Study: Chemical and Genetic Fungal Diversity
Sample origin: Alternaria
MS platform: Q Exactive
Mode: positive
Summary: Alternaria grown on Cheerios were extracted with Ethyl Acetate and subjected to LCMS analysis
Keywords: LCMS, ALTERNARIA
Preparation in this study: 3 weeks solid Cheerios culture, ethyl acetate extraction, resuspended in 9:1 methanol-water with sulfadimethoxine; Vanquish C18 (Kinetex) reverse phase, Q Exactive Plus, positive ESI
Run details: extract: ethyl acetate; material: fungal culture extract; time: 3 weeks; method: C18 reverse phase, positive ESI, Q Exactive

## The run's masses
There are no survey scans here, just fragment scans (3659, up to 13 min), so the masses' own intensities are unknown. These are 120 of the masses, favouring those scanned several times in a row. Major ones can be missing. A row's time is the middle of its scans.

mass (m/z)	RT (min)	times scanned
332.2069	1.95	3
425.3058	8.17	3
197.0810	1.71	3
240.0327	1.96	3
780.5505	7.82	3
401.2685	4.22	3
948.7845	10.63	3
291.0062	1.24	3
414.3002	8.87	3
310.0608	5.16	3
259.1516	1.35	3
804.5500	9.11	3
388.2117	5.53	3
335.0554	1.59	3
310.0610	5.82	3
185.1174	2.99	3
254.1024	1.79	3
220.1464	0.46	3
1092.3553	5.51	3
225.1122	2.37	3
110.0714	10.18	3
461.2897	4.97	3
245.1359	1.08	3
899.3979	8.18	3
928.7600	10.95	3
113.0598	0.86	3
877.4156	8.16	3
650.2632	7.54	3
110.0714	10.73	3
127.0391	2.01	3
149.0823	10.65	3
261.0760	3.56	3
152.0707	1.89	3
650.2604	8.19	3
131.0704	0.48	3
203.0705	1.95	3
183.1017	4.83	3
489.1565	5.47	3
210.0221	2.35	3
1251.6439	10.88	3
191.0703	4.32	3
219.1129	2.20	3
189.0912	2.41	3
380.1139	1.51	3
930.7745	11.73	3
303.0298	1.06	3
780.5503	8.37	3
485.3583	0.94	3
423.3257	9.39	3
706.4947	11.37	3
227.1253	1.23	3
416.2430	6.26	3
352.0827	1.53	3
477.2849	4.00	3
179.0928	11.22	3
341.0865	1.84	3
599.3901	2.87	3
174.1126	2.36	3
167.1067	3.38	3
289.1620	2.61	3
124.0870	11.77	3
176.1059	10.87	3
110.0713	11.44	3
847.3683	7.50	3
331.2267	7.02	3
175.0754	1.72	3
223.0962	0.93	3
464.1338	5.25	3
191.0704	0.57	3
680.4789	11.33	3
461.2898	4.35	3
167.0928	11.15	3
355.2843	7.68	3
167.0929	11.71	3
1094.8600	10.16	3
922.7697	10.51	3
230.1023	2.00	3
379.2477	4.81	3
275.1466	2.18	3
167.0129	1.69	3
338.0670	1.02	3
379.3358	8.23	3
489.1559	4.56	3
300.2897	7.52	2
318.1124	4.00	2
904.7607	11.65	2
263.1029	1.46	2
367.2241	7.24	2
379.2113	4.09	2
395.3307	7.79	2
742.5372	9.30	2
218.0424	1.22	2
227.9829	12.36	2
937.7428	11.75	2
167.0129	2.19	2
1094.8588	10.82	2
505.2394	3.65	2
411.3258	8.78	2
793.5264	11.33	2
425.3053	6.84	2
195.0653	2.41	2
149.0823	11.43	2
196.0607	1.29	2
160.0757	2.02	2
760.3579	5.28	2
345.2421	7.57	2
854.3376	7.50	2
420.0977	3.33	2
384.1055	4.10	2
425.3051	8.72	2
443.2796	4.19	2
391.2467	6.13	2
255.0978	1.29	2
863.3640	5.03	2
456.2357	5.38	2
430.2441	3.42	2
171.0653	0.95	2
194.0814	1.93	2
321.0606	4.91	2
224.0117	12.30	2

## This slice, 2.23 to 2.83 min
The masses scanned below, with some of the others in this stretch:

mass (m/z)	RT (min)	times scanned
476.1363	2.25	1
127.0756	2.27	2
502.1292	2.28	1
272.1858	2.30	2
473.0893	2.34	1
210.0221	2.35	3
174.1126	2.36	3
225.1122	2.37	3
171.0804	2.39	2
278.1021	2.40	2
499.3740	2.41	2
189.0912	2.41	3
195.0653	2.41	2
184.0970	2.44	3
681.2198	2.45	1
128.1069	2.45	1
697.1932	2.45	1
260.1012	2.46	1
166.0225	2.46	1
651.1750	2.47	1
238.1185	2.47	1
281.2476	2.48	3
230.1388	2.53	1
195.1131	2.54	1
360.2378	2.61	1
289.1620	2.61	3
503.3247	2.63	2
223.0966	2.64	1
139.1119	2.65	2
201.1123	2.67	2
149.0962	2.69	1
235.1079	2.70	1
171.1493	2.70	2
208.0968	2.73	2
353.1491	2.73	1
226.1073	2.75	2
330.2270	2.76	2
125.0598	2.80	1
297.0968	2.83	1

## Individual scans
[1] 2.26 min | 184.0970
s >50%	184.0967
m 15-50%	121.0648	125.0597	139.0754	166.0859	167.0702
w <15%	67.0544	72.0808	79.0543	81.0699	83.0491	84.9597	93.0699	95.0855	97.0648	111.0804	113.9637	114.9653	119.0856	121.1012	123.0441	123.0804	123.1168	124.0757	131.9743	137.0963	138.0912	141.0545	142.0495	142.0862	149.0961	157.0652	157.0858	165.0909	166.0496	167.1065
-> Ion C9H14NO3+, likely [M+H]+ of C9H13NO3; structure open.
Peak formulas, by exact mass:
- m/z 184.0967 C9H14NO3+ (precursor)
- m/z 167.0702 C9H11O3+
- m/z 166.0859 C9H12NO2+
- m/z 157.0858 C8H13O3+
- m/z 142.0862 C7H12NO2+
- m/z 142.0495 C6H8NO3+
- m/z 141.0545 C7H9O3+
- m/z 139.0754 C8H11O2+
- m/z 138.0912 C8H12NO+
- m/z 125.0597 C7H9O2+
- m/z 124.0757 C7H10NO+
- m/z 123.0804 C8H11O+
- m/z 123.0441 C7H7O2+
- m/z 121.0648 C8H9O+
- m/z 111.0804 C7H11O+
- m/z 97.0648 C6H9O+
- m/z 95.0855 C7H11+
- m/z 93.0699 C7H9+
- m/z 83.0491 C5H7O+
- m/z 81.0699 C6H9+
- m/z 79.0543 C6H7+
- m/z 72.0808 C4H10N+
- m/z 67.0544 C5H7+
Chance of each structure for C9H13NO3 [M+H]+:
- 3-Aipta, CC(=O)C1=C(O)C(C(C)C)NC1=O, p=0.20
- not listed, p=0.80

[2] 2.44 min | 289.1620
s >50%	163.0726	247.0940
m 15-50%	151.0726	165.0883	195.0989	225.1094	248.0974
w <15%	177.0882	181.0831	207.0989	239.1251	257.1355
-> Best ion formula, uncertain: C10H21N6O4+.

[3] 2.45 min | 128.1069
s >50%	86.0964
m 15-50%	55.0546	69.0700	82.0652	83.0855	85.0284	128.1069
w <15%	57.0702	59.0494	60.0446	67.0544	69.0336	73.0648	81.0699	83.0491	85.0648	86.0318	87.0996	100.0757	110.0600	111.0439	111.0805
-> Composition C7H14NO+; not identified further. Possibly formed in the source.
Peak formulas, by exact mass:
- m/z 128.1069 C7H14NO+ (precursor)
- m/z 111.0805 C7H11O+
- m/z 100.0757 C5H10NO+
- m/z 86.0964 C5H12N+
- m/z 85.0648 C5H9O+
- m/z 83.0855 C6H11+
- m/z 83.0491 C5H7O+
- m/z 82.0652 C5H8N+
- m/z 81.0699 C6H9+
- m/z 73.0648 C4H9O+
- m/z 69.0700 C5H9+
- m/z 69.0336 C4H5O+
- m/z 67.0544 C5H7+
- m/z 60.0446 C2H6NO+
- m/z 59.0494 C3H7O+
- m/z 57.0702 C4H9+
- m/z 55.0546 C4H7+

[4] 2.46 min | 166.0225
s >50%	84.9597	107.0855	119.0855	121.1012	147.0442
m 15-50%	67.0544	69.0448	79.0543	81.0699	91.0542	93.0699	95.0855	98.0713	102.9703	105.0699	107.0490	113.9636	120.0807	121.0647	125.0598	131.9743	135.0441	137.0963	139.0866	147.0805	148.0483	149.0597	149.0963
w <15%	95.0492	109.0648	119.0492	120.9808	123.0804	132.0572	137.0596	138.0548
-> Small ions: 95.0492 C6H7O+, 69.0448 C3H5N2+.

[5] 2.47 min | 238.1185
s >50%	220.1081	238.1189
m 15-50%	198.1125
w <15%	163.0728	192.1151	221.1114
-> Best ion formula, uncertain: C11H16N3O3+.
Peak formulas, by exact mass:
- m/z 238.1189 C11H16N3O3+ (precursor)
- m/z 220.1081 C11H14N3O2+
- m/z 198.1125 C10H16NO3+

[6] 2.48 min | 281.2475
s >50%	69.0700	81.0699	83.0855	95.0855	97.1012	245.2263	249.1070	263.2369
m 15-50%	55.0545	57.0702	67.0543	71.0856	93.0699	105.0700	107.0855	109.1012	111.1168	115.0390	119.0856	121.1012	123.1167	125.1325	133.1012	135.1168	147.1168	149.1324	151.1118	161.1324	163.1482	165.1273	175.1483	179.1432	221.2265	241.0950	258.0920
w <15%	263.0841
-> C18H32O2, seen as [M+H]+: FA 18:2. Compound class: fatty acid.
Peak formulas, by exact mass:
- m/z 263.2369 C18H31O+
- m/z 245.2263 C18H29+
- m/z 221.2265 C16H29+
- m/z 179.1432 C12H19O+
- m/z 165.1273 C11H17O+
- m/z 163.1482 C12H19+
- m/z 151.1118 C10H15O+
- m/z 149.1324 C11H17+
- m/z 147.1168 C11H15+
- m/z 135.1168 C10H15+
- m/z 133.1012 C10H13+
- m/z 125.1325 C9H17+
- m/z 123.1167 C9H15+
- m/z 121.1012 C9H13+
- m/z 119.0856 C9H11+
- m/z 111.1168 C8H15+
- m/z 109.1012 C8H13+
- m/z 107.0855 C8H11+
- m/z 105.0700 C8H9+
- m/z 97.1012 C7H13+
- m/z 95.0855 C7H11+
- m/z 93.0699 C7H9+
- m/z 83.0855 C6H11+
- m/z 81.0699 C6H9+
- m/z 71.0856 C5H11+
- m/z 69.0700 C5H9+
- m/z 67.0543 C5H7+
- m/z 57.0702 C4H9+

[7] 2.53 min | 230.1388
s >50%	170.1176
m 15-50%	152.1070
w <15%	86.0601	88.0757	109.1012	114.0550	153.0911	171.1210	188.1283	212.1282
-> Composition C11H20NO4+; not identified further.
Peak formulas, by exact mass:
- m/z 212.1282 C11H18NO3+
- m/z 188.1283 C9H18NO3+
- m/z 170.1176 C9H16NO2+
- m/z 153.0911 C9H13O2+
- m/z 152.1070 C9H14NO+
- m/z 114.0550 C5H8NO2+
- m/z 109.1012 C8H13+
- m/z 88.0757 C4H10NO+
- m/z 86.0601 C4H8NO+

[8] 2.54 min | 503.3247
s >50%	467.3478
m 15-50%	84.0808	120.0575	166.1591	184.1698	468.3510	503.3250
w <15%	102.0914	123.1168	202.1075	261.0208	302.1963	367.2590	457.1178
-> Losses from the precursor: HCl to 467.3478. Small ions: 166.1591 C11H20N+, 123.1168 C9H15+, 102.0914 C5H12NO+, 84.0808 C5H10N+.

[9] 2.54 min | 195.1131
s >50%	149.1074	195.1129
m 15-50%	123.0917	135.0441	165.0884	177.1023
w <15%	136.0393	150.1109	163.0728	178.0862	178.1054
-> Composition C10H15N2O2+; not identified further.
Peak formulas, by exact mass:
- m/z 195.1129 C10H15N2O2+ (precursor)
- m/z 178.0862 C10H12NO2+
- m/z 177.1023 C10H13N2O+
- m/z 149.1074 C9H13N2+
- m/z 136.0393 C7H6NO2+
- m/z 135.0441 C8H7O2+
- m/z 123.0917 C7H11N2+

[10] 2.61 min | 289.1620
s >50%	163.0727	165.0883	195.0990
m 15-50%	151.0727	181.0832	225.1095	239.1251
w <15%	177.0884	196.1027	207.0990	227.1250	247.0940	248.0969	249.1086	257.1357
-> Best ion formula, uncertain: C10H21N6O4+. Class: Organooxygen compounds.
Peak formulas, by exact mass:
- m/z 257.1357 C9H17N6O3+
- m/z 239.1251 C9H15N6O2+
- m/z 227.1250 C8H15N6O2+
- m/z 225.1095 C8H13N6O2+
- m/z 207.0990 C8H11N6O+
- m/z 195.0990 C7H11N6O+
- m/z 177.0884 C7H9N6+

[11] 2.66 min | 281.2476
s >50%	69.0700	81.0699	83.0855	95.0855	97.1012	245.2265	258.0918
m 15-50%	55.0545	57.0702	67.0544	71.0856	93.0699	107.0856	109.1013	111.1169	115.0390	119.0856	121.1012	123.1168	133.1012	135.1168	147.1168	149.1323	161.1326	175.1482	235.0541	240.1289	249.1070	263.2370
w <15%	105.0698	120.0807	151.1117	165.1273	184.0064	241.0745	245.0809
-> Losses from the precursor: H2O to 263.2370, 2 H2O to 245.2265. Small ions: 165.1273 C11H17O+, 151.1117 C10H15O+, 149.1323 C11H17+, 135.1168 C10H15+, 123.1168 C9H15+, 121.1012 C9H13+, 111.1169 C8H15+, 109.1013 C8H13+, 107.0856 C8H11+, 97.1012 C7H13+, 95.0855 C7H11+, 93.0699 C7H9+, 83.0855 C6H11+, 81.0699 C6H9+, 71.0856 C5H11+, 69.0700 C5H9+, 67.0544 C5H7+, 57.0702 C4H9+, 55.0545 C4H7+.

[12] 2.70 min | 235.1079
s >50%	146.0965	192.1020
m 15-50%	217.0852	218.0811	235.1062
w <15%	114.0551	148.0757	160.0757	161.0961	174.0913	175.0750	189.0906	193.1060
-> Ion C12H15N2O3+, likely [M+H]+ of C12H14N2O3; structure open.
Peak formulas, by exact mass:
- m/z 235.1062 C12H15N2O3+ (precursor)
- m/z 218.0811 C12H12NO3+
- m/z 192.1020 C11H14NO2+
- m/z 175.0750 C11H11O2+
- m/z 174.0913 C11H12NO+
- m/z 161.0961 C11H13O+
- m/z 160.0757 C10H10NO+
- m/z 148.0757 C9H10NO+
- m/z 146.0965 C10H12N+
- m/z 114.0551 C5H8NO2+

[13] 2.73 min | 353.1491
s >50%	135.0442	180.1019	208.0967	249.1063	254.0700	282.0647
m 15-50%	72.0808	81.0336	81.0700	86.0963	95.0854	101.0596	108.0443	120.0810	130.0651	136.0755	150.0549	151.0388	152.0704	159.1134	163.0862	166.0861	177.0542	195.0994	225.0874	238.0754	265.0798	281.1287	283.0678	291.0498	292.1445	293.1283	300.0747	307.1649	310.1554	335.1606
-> Losses from the precursor: C2H4O2 to 293.1283. Small ions: 163.0862 C9H11N2O+, 152.0704 C8H10NO2+, 136.0755 C8H10NO+, 130.0651 C9H8N+, 120.0810 C8H10N+, 108.0443 C6H6NO+, 101.0596 C5H9O2+, 95.0854 C7H11+, 86.0963 C5H12N+, 81.0700 C6H9+, 81.0336 C5H5O+, 72.0808 C4H10N+.

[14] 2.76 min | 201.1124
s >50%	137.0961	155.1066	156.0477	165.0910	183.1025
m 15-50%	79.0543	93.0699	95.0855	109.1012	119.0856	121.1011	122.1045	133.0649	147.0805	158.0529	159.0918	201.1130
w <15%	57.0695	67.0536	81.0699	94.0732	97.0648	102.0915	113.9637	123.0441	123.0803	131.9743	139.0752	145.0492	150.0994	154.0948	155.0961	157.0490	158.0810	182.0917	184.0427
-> Ion C10H17O4+, likely [M+H]+ of C10H16O4; structure open.
Peak formulas, by exact mass:
- m/z 201.1130 C10H17O4+ (precursor)
- m/z 183.1025 C10H15O3+
- m/z 165.0910 C10H13O2+
- m/z 155.1066 C9H15O2+
- m/z 147.0805 C10H11O+
- m/z 145.0492 C6H9O4+
- m/z 139.0752 C8H11O2+
- m/z 137.0961 C9H13O+
- m/z 133.0649 C9H9O+
- m/z 123.0803 C8H11O+
- m/z 123.0441 C7H7O2+
- m/z 121.1011 C9H13+
- m/z 119.0856 C9H11+
- m/z 109.1012 C8H13+
- m/z 97.0648 C6H9O+
- m/z 95.0855 C7H11+
- m/z 93.0699 C7H9+
- m/z 81.0699 C6H9+
- m/z 79.0543 C6H7+
- m/z 67.0536 C5H7+
- m/z 57.0695 C4H9+

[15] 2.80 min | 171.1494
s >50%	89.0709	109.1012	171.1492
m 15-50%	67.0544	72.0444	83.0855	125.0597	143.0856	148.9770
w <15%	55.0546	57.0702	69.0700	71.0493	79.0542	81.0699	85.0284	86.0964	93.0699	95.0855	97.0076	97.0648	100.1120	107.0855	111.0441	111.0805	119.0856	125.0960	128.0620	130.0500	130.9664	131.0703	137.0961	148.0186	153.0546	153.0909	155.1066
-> Ion C9H19N2O+, likely [M+H]+ of C9H18N2O; structure open.
Peak formulas, by exact mass:
- m/z 171.1492 C9H19N2O+ (precursor)
- m/z 125.0960 C8H13O+
- m/z 111.0805 C7H11O+
- m/z 109.1012 C8H13+
- m/z 107.0855 C8H11+
- m/z 100.1120 C6H14N+
- m/z 97.0648 C6H9O+
- m/z 95.0855 C7H11+
- m/z 93.0699 C7H9+
- m/z 89.0709 C3H9N2O+
- m/z 86.0964 C5H12N+
- m/z 83.0855 C6H11+
- m/z 81.0699 C6H9+
- m/z 79.0542 C6H7+
- m/z 72.0444 C3H6NO+
- m/z 71.0493 C4H7O+
- m/z 69.0700 C5H9+
- m/z 67.0544 C5H7+
- m/z 57.0702 C4H9+
- m/z 55.0546 C4H7+

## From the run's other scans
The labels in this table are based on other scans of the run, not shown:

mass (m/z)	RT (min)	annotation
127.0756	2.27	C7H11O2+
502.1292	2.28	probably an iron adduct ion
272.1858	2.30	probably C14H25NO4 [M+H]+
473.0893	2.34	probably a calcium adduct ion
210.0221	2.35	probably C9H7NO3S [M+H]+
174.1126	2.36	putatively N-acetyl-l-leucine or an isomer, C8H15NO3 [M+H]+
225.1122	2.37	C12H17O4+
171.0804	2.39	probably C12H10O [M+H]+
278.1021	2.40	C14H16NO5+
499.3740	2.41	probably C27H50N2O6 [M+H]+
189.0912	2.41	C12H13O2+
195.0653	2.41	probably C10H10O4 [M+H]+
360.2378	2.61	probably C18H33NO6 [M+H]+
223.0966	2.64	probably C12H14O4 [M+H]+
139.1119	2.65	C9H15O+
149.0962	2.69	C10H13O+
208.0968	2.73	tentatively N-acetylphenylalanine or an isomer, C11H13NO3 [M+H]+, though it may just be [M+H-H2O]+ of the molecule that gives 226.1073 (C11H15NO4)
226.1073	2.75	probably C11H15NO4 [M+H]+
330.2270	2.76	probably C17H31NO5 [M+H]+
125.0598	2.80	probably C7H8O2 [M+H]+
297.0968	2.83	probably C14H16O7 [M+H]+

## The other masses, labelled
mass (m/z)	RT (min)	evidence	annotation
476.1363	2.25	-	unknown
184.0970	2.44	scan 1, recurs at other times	probably C9H13NO3 [M+H]+ (perhaps background, or a peak's tail)
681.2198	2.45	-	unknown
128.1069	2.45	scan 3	C7H14NO+
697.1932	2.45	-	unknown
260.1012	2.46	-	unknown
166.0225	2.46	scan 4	unknown
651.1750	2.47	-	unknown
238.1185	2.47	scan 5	tentatively C11H16N3O3+
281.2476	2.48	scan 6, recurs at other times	putatively FA 18:2, C18H32O2 [M+H]+ (perhaps background, or a peak's tail)
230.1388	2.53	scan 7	C11H20NO4+
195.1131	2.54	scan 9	C10H15N2O2+
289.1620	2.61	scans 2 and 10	tentatively C10H21N6O4+
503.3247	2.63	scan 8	unknown
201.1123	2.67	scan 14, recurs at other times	probably C10H16O4 [M+H]+ (perhaps background, or a peak's tail)
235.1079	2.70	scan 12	probably C12H14N2O3 [M+H]+
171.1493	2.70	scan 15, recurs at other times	probably C9H18N2O [M+H]+ (perhaps background, or a peak's tail)
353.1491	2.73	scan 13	unknown